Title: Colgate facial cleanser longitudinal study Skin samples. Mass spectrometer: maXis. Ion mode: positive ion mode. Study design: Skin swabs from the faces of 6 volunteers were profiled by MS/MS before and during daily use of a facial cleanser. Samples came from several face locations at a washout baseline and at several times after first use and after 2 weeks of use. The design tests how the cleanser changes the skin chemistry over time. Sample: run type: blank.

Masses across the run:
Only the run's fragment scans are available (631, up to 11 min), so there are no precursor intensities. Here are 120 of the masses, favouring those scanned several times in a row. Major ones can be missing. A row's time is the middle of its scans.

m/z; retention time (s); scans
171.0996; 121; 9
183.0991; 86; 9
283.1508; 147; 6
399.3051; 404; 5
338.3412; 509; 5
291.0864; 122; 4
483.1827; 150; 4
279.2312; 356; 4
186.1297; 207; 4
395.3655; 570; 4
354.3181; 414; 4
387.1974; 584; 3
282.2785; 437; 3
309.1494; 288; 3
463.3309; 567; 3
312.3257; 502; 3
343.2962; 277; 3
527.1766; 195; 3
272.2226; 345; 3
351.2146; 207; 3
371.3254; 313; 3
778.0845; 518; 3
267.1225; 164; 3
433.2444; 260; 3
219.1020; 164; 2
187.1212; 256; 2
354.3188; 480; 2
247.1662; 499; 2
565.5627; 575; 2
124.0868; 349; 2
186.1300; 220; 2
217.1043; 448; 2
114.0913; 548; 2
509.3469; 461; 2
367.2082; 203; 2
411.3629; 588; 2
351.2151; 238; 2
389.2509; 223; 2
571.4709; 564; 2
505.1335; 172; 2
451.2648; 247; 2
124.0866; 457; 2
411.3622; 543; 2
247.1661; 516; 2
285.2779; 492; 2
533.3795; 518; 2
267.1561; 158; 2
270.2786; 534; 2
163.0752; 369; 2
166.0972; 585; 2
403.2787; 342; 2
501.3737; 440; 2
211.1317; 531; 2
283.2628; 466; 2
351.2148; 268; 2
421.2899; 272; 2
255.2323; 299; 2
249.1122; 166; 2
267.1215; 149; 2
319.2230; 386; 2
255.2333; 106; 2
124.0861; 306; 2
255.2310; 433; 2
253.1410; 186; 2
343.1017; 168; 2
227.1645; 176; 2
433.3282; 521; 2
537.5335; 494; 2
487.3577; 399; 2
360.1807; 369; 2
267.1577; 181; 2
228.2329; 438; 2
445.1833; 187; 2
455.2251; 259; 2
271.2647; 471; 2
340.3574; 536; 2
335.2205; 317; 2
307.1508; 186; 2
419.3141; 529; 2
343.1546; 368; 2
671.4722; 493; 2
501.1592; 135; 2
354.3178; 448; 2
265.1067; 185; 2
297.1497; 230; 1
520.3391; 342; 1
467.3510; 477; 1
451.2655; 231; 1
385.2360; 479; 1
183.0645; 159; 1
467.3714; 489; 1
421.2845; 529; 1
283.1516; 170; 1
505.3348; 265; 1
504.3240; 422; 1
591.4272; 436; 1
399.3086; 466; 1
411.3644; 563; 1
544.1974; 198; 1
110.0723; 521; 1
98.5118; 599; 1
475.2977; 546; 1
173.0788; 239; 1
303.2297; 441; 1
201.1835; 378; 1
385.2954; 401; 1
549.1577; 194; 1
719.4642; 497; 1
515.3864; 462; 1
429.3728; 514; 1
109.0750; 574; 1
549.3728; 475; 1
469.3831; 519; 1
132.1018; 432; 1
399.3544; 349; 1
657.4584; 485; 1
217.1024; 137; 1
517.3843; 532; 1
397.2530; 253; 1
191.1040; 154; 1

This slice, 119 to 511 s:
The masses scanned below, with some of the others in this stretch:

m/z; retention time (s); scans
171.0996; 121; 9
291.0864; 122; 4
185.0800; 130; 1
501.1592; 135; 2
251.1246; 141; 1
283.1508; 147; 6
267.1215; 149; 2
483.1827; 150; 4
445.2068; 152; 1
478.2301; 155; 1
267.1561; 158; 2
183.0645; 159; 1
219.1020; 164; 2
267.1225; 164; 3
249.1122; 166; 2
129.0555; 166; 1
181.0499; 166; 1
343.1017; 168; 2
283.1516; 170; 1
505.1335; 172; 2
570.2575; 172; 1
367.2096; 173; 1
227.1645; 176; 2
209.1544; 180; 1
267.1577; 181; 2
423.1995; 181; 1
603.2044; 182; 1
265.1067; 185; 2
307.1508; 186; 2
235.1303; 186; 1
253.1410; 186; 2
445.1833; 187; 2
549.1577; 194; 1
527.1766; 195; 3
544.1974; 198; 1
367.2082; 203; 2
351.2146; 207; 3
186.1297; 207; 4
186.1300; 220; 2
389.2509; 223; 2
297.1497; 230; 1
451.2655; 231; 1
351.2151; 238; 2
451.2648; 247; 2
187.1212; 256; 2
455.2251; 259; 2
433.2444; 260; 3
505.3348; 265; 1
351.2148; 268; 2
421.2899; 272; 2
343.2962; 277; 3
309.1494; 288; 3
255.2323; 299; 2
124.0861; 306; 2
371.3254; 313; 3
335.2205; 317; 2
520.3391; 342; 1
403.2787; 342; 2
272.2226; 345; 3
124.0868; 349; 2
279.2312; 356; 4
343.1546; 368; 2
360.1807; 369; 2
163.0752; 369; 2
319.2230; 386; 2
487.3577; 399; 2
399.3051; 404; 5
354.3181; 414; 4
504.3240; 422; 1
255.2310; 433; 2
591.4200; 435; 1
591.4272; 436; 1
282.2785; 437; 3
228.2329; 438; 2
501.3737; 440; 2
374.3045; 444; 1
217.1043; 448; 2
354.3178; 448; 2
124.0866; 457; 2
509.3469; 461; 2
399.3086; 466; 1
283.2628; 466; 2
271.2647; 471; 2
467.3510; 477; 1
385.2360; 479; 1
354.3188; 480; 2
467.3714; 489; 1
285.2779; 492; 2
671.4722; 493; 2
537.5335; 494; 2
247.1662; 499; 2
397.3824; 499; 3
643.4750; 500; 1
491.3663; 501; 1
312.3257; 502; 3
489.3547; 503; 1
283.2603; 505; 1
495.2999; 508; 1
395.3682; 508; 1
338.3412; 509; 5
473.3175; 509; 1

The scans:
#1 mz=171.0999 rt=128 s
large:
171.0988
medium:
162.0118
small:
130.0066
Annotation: Ion formula probably C7H16NaO3+. This scan alone may not settle the call.

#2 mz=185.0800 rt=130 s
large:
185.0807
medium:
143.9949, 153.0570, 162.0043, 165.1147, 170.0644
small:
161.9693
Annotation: The ion is C9H13O4+. This scan alone may not settle the call.

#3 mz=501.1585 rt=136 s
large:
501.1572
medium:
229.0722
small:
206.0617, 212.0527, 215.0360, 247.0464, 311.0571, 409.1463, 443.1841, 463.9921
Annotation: Ion formula probably C20H30NaO13+. This scan alone may not settle the call.

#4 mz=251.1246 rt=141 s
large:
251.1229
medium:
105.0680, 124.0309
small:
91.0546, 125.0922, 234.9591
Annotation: Neutral losses: C6H10O4 to 105.0680. Ion formula probably C12H20NaO4+. (p = 0.88)

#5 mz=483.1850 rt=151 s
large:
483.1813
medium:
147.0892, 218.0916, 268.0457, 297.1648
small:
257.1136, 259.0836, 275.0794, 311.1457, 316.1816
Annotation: Ion formula probably C21H32NaO11+. Another ion of the same compound would help confirm this.

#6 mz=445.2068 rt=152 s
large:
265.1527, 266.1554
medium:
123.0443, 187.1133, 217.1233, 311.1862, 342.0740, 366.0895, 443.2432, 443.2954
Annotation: The ion is C21H33O10+. This scan alone may not settle the call. Some main peaks are unassigned, so the spectrum may be mixed.

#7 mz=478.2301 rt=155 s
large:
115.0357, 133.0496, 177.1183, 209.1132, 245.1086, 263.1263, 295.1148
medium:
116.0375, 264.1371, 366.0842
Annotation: The ion is C21H36NO11+. This scan alone may not settle the call. Some main peaks are unassigned, so the spectrum may be mixed.

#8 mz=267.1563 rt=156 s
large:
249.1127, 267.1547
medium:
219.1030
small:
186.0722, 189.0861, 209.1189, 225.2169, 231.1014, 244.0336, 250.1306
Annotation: Neutral losses: NH3 to 250.1306.

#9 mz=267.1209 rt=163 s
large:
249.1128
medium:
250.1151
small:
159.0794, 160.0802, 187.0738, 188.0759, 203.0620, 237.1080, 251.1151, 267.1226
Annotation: Likely formula C14H18O5 ([M+H]+, ion C14H19O5+). This scan alone may not settle the call. (p = 0.71)

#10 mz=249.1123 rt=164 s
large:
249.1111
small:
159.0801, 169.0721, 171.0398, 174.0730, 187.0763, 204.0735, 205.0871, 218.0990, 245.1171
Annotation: Ion formula probably C14H17O4+. This scan alone may not settle the call.

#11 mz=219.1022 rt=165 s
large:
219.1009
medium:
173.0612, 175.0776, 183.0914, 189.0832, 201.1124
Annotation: Neutral losses: C2H6O to 173.0612. Ion formula probably C13H15O3+. This scan alone may not settle the call.

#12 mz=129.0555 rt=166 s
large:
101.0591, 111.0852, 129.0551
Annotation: Likely formula C6H8O3 ([M+H]+, ion C6H9O3+). This scan alone may not settle the call. (p = 0.72).
Candidates for C6H8O3 [M+H]+, with the chance of each: Furaneol, CC1=C(O)C(=O)C(C)O1 (0.30); 5-hydroxy-3,4-dimethyl-3H-furan-2-one, CC1=C(O)OC(=O)C1C (0.03); not listed (0.67)

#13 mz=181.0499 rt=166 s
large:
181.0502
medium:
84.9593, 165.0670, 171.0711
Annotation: Ion formula probably C9H9O4+. This scan alone may not settle the call.

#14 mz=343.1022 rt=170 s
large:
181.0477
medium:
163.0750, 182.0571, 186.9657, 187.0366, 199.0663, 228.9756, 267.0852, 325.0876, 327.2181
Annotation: Ion formula probably C15H19O9+. This scan alone may not settle the call. Some main peaks are unassigned, so the spectrum may be mixed.

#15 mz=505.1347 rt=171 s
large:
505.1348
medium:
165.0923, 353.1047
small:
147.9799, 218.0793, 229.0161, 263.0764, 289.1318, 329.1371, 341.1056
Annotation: Ion formula probably C22H26NaO12+. This scan alone may not settle the call.

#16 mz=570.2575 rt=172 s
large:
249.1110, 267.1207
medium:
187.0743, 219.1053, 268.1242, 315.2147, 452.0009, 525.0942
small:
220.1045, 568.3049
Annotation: [M+NH4]+ of C27H36O12; probably Lyoniside, COc1cc(C2c3c(cc(OC)c(O)c3OC)CC(CO)C2COC2OCC(O)C(O)C2O)cc(OC)c1O or a near isomer. This scan alone may not settle the call. (p = 0.73).
Candidates for C27H36O12 [M+NH4]+, with the chance of each: Lyoniside, COc1cc(C2c3c(cc(OC)c(O)c3OC)CC(CO)C2COC2OCC(O)C(O)C2O)cc(OC)c1O (0.24); COc1cc(C2c3c(cc(OC)c(OC4OCC(O)C(O)C4O)c3OC)CC(CO)C2CO)cc(OC)c1O (0.03); not listed (0.73)

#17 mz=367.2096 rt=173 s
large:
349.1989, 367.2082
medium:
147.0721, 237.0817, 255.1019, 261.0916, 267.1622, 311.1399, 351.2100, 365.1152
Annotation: Neutral losses: H2O to 349.1989. Ion formula probably C18H32NaO6+. This scan alone may not settle the call. Some main peaks are unassigned, so the spectrum may be mixed.

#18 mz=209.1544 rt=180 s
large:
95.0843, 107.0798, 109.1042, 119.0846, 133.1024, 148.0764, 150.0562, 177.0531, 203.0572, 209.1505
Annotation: The ion is C13H21O2+. This scan alone may not settle the call.

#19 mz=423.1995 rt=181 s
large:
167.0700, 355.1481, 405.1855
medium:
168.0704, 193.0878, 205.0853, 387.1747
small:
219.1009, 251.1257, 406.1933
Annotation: The ion is C22H31O8+. This scan alone may not settle the call.

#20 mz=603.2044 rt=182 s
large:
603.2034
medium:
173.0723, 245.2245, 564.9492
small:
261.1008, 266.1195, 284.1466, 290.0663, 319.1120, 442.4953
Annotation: Ion formula probably C28H36NaO13+. This scan alone may not settle the call. (p = 0.82)

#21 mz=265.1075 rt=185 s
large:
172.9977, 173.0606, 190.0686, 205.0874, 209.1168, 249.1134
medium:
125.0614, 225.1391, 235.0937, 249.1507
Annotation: Neutral losses: C2H4O2 to 205.0874. The ion is C14H17O5+. This scan alone may not settle the call.

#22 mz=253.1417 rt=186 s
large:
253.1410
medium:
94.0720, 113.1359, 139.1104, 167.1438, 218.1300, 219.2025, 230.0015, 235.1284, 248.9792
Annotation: Ion formula probably C12H22NaO4+. This scan alone may not settle the call.

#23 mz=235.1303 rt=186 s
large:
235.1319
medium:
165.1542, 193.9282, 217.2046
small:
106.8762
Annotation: Ion formula probably C12H20NaO3+. This scan alone may not settle the call.

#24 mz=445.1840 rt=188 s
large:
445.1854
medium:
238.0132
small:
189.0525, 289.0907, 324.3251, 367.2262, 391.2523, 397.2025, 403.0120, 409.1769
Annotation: Ion formula probably C22H30NaO8+. This scan alone may not settle the call.

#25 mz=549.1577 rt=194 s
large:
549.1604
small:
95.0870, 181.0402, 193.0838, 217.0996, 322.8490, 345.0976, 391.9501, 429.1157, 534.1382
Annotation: Ion formula probably C24H30NaO13+. This scan alone may not settle the call.

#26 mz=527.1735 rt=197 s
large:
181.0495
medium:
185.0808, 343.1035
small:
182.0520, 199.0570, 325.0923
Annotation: Tentatively COc1cc(C(=O)OCC2OC(Oc3cc(OC)c(OC)c(OC)c3)C(O)C(O)C2O)cc(OC)c1O or a related isomer (C24H30O13, [M+H]+). (p = 0.53).
Candidates for C24H30O13 [M+H]+, with the chance of each: COc1cc(C(=O)OCC2OC(Oc3cc(OC)c(OC)c(OC)c3)C(O)C(O)C2O)cc(OC)c1O (0.12); COc1cc(OC)c(OC2OC(COC(=O)c3cc(OC)c(O)c(OC)c3)C(O)C(O)C2O)c(OC)c1 (in silico) (0.04); not listed (0.84)

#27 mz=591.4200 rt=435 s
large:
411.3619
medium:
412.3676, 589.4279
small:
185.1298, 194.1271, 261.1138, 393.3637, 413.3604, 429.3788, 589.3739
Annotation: Likely formula C35H58O7 ([M+H]+, ion C35H59O7+). (p = 0.90).
Candidates for C35H58O7 [M+H]+, with the chance of each: CCC(CCC(C)C1CCC2C3C(=O)C=C4CC(OC5OC(CO)C(O)C(O)C5O)CCC4(C)C3CCC12C)C(C)C (0.47); not listed (0.53)

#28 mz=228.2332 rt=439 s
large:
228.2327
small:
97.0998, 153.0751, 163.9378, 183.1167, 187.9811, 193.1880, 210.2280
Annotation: Ion formula probably C14H30NO+. This scan alone may not settle the call.

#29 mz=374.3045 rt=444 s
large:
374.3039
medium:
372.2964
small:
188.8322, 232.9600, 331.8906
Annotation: Ion formula probably C22H41NNaO2+. Another ion of the same compound would help confirm this.

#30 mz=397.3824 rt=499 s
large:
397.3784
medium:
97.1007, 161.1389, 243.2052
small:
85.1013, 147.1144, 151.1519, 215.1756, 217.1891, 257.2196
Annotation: Low-mass fragments fit 161.1389 C6H17N4O+, 97.1007 C7H13+, 85.1013 C6H13+.

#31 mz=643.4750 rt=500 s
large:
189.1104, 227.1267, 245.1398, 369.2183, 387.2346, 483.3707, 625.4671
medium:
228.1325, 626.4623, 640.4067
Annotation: Neutral losses: H2O to 625.4671. The ion is C36H67O9+. This scan alone may not settle the call.

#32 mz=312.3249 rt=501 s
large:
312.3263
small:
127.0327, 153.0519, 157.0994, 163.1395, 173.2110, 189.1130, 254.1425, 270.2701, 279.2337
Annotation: Ion formula probably C20H42NO+. This scan alone may not settle the call.

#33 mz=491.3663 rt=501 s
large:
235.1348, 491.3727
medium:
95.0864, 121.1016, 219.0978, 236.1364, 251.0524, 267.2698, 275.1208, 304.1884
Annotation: Ion formula probably C28H52NaO5+. This scan alone may not settle the call.

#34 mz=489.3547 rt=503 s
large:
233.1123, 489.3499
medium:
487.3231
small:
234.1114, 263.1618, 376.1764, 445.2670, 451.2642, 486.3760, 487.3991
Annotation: Formula candidates: C25H49N2O7+, score 0.21.

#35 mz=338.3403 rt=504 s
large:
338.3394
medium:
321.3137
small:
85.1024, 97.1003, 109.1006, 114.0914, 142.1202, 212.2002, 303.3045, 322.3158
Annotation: Neutral losses: NH3 to 321.3137, H2O + NH3 to 303.3045. Peaks explained: 321.3137 C22H41O+, 303.3045 C22H39+, 114.0914 C6H12NO+, 97.1003 C7H13+. Likely the lipid FA 22:1 amide (C22H43NO, [M+H]+). (p = 0.90)

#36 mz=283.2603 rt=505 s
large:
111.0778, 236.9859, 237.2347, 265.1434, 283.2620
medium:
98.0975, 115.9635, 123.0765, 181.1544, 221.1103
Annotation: The ion is C18H35O2+. This scan alone may not settle the call. Some main peaks are unassigned, so the spectrum may be mixed.

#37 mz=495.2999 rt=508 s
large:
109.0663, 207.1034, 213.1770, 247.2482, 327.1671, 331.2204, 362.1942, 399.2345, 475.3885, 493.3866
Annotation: The ion is C29H45NaO3P+. Another ion of the same compound would help confirm this.

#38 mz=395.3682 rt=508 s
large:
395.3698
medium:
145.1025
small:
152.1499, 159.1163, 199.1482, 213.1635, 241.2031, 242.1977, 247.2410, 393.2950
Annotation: The ion is C29H47+. This scan alone may not settle the call.

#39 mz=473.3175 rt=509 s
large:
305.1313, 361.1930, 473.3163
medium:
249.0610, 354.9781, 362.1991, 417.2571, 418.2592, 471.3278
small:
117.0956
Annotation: Neutral losses: C4H8 to 417.2571. Assigned ions: 417.2571 C25H38O3P+, 361.1930 C21H30O3P+, 305.1313 C17H22O3P+. Likely formula C29H45O3P ([M+H]+, ion C29H46O3P+). (p = 0.86).
Candidates for C29H45O3P [M+H]+, with the chance of each: CC(C)(C)c1ccc(OP(C)(=O)Oc2ccc(C(C)(C)C)cc2C(C)(C)C)c(C(C)(C)C)c1 (0.25); bis(2,4-ditert-butylphenyl) methyl phosphite, COP(Oc1ccc(C(C)(C)C)cc1C(C)(C)C)Oc1ccc(C(C)(C)C)cc1C(C)(C)C (0.14); Cc1cc(C(C)(C)C)c(OP(O)Oc2ccc(C(C)(C)C)cc2C(C)(C)C)c(C(C)(C)C)c1 (0.11); not listed (0.50)

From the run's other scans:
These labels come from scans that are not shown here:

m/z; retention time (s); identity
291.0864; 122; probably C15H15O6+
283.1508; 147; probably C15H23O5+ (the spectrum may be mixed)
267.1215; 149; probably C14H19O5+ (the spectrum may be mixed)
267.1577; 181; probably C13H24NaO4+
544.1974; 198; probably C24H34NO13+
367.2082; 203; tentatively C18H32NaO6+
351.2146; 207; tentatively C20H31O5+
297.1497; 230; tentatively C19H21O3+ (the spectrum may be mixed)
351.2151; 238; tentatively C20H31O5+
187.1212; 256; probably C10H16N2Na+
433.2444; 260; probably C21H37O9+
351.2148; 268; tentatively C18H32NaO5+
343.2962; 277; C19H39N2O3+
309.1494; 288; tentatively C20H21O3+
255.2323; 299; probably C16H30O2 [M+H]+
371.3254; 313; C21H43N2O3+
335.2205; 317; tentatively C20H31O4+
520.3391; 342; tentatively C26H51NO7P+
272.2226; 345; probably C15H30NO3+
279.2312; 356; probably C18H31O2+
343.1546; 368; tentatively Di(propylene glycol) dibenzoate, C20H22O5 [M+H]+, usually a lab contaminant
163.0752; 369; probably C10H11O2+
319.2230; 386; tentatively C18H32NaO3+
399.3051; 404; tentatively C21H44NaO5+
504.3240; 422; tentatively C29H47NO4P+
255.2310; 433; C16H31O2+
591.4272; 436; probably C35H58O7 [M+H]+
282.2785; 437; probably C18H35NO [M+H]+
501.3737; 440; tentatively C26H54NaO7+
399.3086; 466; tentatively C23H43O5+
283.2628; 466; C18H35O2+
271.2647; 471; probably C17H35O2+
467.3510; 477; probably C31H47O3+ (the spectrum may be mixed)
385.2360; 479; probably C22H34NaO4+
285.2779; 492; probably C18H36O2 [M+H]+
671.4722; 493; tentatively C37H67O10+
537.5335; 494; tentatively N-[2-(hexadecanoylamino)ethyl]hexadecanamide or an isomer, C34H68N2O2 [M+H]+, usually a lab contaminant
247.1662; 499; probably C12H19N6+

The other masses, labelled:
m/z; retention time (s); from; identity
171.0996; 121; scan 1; tentatively C7H16NaO3+
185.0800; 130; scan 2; probably C9H13O4+
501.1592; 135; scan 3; tentatively C20H30NaO13+
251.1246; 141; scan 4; tentatively C12H20NaO4+
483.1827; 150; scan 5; tentatively C21H32NaO11+
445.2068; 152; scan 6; probably C21H33O10+ (the spectrum may be mixed)
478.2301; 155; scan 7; probably C21H36NO11+ (the spectrum may be mixed)
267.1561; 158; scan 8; unlabelled
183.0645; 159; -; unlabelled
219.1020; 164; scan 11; tentatively C13H15O3+
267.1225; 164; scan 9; probably C14H18O5 [M+H]+
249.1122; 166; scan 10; tentatively C14H17O4+
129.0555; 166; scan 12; probably C6H8O3 [M+H]+
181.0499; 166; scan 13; tentatively C9H9O4+
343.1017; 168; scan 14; tentatively C15H19O9+ (the spectrum may be mixed)
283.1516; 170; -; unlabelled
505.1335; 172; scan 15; tentatively C22H26NaO12+
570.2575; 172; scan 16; likely Lyoniside or an isomer, C27H36O12 [M+NH4]+
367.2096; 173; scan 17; tentatively C18H32NaO6+ (the spectrum may be mixed)
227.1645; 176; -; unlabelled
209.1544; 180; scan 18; probably C13H21O2+
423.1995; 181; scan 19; probably C22H31O8+
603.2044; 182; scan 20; tentatively C28H36NaO13+
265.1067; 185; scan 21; probably C14H17O5+
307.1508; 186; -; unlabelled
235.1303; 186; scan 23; tentatively C12H20NaO3+
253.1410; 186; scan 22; tentatively C12H22NaO4+
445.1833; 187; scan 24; tentatively C22H30NaO8+
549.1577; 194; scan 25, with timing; probably [M+Na]+ of the molecule that gives 527.1766 (C24H30O13)
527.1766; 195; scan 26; tentatively COc1cc(C(=O)OCC2OC(Oc3cc(OC)c(OC)c(OC)c3)C(O)C(O)C2O)cc(OC)c1O or an isomer, C24H30O13 [M+H]+
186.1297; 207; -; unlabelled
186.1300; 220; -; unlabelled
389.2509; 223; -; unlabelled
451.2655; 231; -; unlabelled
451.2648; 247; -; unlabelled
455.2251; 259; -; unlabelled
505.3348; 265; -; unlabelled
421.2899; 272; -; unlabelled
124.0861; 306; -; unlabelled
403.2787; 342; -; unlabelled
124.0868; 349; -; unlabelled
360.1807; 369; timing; probably [M+NH4]+ of the molecule that gives 343.1546 (tentatively Di(propylene glycol) dibenzoate), usually a lab contaminant
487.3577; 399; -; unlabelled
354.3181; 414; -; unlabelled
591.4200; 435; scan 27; probably C35H58O7 [M+H]+
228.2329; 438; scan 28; tentatively C14H30NO+
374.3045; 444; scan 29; tentatively C22H41NNaO2+
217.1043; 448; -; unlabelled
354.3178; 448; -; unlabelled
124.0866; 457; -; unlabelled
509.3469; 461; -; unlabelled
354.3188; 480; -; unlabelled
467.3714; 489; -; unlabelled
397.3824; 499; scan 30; unlabelled
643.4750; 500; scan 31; probably C36H67O9+
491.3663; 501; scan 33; tentatively C28H52NaO5+
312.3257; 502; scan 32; tentatively C20H42NO+
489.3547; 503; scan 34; unlabelled
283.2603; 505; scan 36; probably C18H35O2+ (the spectrum may be mixed)
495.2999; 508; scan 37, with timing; probably [M+Na]+ of the molecule that gives 473.3175 (C29H45O3P)
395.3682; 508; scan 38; probably C29H47+
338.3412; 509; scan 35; likely FA 22:1 amide, C22H43NO [M+H]+, usually a lab contaminant
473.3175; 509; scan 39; probably C29H45O3P [M+H]+

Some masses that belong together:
- At 195 s, 2 masses probably come from one molecule, tentatively COc1cc(C(=O)OCC2OC(Oc3cc(OC)c(OC)c(OC)c3)C(O)C(O)C2O)cc(OC)c1O or an isomer (C24H30O13): 527.1766 [M+H]+ and 549.1577 [M+Na]+.
- At 368 s, 2 masses probably come from one molecule, tentatively Di(propylene glycol) dibenzoate (C20H22O5), usually a lab contaminant: 343.1546 [M+H]+ and 360.1807 [M+NH4]+.
- At 509 s, 2 masses probably come from one molecule, C29H45O3P: 473.3175 [M+H]+ and 495.2999 [M+Na]+.